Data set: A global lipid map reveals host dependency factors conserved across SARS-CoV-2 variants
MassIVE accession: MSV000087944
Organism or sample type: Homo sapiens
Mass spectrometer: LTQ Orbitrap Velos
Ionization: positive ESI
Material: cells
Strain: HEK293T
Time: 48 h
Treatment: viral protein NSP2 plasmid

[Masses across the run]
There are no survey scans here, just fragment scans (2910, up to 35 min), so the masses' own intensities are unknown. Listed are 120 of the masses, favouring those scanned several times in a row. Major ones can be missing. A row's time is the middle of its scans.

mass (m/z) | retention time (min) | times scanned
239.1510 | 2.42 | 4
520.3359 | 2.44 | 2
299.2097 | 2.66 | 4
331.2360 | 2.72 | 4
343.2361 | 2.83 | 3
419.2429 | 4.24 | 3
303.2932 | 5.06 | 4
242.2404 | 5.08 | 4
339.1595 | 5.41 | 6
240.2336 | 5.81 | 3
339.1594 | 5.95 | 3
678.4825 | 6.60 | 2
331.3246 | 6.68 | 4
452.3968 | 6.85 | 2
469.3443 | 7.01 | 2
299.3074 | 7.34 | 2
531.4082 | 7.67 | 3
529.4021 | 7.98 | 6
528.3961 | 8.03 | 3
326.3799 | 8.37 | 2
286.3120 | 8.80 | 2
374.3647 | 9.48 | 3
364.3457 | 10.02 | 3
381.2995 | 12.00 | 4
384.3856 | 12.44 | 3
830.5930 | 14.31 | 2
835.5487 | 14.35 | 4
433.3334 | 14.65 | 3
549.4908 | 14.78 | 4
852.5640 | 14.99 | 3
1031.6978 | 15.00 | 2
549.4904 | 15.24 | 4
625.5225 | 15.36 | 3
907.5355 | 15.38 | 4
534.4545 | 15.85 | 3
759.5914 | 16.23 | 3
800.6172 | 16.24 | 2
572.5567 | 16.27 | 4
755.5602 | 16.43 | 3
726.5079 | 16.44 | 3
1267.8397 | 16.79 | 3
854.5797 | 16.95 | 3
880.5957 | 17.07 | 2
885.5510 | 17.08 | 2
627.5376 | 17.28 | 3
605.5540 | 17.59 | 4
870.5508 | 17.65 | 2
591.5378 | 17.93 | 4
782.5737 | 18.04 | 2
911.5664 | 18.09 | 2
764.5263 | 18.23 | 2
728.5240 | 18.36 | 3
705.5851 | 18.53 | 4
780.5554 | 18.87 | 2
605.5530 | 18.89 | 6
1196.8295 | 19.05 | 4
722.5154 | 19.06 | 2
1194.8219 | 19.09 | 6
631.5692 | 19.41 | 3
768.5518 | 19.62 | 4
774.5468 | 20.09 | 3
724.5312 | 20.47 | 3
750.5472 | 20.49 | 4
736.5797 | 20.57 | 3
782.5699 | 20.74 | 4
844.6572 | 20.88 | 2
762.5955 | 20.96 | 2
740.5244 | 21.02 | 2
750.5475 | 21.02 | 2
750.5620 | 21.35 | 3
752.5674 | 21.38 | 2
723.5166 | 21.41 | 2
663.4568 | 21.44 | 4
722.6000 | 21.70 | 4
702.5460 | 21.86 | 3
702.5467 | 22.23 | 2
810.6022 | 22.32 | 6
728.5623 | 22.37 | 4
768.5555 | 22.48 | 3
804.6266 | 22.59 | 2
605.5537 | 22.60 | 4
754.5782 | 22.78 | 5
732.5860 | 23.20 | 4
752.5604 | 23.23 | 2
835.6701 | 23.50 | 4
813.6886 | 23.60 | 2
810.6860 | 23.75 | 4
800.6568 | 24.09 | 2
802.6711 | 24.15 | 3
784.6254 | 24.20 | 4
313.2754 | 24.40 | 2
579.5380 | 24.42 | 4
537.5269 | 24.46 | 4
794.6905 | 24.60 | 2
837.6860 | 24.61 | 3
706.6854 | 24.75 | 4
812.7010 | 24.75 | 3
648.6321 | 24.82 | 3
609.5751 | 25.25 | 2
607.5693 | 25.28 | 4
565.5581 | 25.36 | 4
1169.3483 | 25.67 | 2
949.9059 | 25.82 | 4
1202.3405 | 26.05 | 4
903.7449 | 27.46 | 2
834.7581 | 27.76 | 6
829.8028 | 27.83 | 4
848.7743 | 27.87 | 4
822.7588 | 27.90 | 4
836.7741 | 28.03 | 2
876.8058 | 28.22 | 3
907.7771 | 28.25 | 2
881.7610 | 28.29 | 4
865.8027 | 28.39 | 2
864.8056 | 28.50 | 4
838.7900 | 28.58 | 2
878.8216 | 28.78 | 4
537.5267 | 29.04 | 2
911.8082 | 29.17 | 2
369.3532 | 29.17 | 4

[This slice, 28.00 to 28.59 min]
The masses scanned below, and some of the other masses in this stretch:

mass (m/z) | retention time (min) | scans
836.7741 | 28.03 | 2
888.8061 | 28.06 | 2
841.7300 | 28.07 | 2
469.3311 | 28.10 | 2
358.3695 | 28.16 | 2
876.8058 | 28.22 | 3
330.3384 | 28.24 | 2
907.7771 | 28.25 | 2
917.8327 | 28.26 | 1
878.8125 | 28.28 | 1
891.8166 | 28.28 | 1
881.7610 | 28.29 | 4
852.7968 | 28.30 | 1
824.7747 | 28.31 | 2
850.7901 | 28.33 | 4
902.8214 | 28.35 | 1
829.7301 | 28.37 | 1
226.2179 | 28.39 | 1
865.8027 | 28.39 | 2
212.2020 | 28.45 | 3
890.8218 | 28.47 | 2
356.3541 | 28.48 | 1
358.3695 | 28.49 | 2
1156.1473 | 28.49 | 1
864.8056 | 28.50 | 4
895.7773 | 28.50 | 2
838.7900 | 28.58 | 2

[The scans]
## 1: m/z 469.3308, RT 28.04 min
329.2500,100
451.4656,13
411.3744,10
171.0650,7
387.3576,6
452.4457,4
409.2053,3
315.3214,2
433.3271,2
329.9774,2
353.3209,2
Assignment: Ion C28H46NaO4+, likely [M+Na]+ of C28H46O4; structure open. This scan alone may not settle the call.
Peaks: 329.2500: C22H33O2+

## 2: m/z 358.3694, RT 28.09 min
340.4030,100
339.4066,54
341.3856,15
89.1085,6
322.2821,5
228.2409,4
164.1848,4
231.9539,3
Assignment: Best ion formula, uncertain: C22H48NO2+. Much of the strong signal is not assigned to this ion.

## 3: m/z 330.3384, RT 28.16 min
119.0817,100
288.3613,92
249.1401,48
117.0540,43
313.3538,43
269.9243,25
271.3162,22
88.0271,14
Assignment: Best ion formula, uncertain: C20H44NO2+. Much of the strong signal is not assigned to this ion.

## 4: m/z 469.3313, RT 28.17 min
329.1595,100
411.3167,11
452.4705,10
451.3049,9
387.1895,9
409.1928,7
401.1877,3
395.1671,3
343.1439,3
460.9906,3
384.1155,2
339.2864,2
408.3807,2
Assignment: Best ion formula, uncertain: C28H46NaO4+. This scan alone may not settle the call. Much of the strong signal is not assigned to this ion.

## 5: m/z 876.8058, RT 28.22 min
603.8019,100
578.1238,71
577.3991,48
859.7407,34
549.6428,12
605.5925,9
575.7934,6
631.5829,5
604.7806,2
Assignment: Best ion formula, uncertain: C55H106NO6+. Much of the strong signal is not assigned to this ion.

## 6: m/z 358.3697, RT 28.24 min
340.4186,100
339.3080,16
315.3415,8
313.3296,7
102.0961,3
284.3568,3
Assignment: Best ion formula, uncertain: C22H48NO2+. Much of the strong signal is not assigned to this ion.

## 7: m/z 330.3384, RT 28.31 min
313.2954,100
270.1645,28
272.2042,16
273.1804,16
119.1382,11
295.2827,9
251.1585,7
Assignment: Best ion formula, uncertain: C20H44NO2+.

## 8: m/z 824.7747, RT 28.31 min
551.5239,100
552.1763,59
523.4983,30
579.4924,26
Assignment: Best ion formula, uncertain: C51H102NO6+.

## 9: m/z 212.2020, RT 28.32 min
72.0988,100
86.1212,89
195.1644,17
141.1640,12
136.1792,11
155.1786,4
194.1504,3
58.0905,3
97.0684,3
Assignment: Best ion formula, uncertain: C13H26NO+. This scan alone may not settle the call. Much of the strong signal is not assigned to this ion.

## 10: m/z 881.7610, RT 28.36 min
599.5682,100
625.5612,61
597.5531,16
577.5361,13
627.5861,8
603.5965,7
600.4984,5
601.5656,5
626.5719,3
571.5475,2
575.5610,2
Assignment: The ion is C55H102NaO6+. This scan alone may not settle the call.

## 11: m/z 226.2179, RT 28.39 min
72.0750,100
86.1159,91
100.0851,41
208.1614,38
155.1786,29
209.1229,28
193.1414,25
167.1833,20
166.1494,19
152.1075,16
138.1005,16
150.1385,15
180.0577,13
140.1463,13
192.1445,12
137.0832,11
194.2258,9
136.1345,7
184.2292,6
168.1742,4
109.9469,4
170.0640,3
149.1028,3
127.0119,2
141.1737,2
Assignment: Best ion formula, uncertain: C14H28NO+. This scan alone may not settle the call. Much of the strong signal is not assigned to this ion.

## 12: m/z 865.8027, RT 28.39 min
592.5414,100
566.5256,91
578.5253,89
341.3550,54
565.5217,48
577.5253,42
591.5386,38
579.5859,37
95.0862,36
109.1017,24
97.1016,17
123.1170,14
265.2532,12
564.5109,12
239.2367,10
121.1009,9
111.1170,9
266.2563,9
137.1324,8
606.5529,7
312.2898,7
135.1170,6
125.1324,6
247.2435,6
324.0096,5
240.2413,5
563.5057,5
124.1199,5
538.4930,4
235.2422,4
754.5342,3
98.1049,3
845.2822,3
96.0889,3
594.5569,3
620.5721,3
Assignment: Best ion formula, uncertain: C53H105N2O6+. This scan alone may not settle the call.

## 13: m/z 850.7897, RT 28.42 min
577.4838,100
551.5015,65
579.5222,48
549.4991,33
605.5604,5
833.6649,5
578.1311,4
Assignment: Best ion formula, uncertain: C53H104NO6+.

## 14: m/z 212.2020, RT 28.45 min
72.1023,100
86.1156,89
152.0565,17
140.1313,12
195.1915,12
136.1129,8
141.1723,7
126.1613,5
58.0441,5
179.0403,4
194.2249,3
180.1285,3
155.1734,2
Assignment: Best ion formula, uncertain: C13H26NO+. Much of the strong signal is not assigned to this ion.

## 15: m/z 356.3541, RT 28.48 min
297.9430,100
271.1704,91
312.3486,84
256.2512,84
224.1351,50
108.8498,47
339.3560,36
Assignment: The ion is C22H46NO2+. Much of the strong signal is not assigned to this ion.

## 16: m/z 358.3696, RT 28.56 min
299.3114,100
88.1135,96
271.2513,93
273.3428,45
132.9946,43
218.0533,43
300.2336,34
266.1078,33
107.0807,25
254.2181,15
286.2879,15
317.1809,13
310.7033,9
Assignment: Best ion formula, uncertain: C22H48NO2+. Much of the strong signal is not assigned to this ion.

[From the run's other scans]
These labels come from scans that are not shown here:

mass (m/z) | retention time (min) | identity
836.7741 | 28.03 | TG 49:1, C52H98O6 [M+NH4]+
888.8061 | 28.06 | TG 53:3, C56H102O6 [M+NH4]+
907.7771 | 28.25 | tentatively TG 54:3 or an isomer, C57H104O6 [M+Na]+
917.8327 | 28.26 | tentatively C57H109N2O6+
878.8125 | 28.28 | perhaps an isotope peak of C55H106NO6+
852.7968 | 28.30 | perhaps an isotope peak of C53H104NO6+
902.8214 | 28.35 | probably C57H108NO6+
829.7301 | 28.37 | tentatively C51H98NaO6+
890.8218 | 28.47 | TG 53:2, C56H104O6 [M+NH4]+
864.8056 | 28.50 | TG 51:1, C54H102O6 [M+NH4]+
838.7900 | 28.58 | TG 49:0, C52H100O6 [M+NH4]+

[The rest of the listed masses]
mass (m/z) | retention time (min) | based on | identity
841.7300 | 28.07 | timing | probably [M+Na]+ of the molecule that gives 836.7741 (TG 49:1)
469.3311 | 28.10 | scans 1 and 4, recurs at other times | probably C28H46O4 [M+Na]+ (perhaps background, or a peak's tail)
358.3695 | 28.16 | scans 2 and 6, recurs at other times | tentatively C22H48NO2+ (the spectrum may be mixed) (perhaps background, or a peak's tail)
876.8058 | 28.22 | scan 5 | tentatively C55H106NO6+ (the spectrum may be mixed)
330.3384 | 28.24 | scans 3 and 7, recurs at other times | tentatively C20H44NO2+ (the spectrum may be mixed) (perhaps background, or a peak's tail)
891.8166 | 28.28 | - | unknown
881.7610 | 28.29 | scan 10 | probably C55H102NaO6+
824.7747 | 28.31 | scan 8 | tentatively C51H102NO6+
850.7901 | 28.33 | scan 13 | tentatively C53H104NO6+
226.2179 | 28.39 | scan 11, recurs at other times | tentatively C14H28NO+ (the spectrum may be mixed) (perhaps background, or a peak's tail)
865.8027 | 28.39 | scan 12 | tentatively C53H105N2O6+
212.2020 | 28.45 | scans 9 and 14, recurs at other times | tentatively C13H26NO+ (the spectrum may be mixed) (perhaps background, or a peak's tail)
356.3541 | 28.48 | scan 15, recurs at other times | probably C22H46NO2+ (the spectrum may be mixed) (perhaps background, or a peak's tail)
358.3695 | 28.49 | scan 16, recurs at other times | tentatively C22H48NO2+ (the spectrum may be mixed) (perhaps background, or a peak's tail)
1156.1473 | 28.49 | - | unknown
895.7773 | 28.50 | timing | probably [M+Na]+ of the molecule that gives 890.8218 (TG 53:2)

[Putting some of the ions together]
- At 28.03 min, 2 masses probably come from one molecule, TG 49:1 (C52H98O6): 836.7741 [M+NH4]+ and 841.7300 [M+Na]+.
- At 28.47 min, 2 masses probably come from one molecule, TG 53:2 (C56H104O6): 890.8218 [M+NH4]+ and 895.7773 [M+Na]+.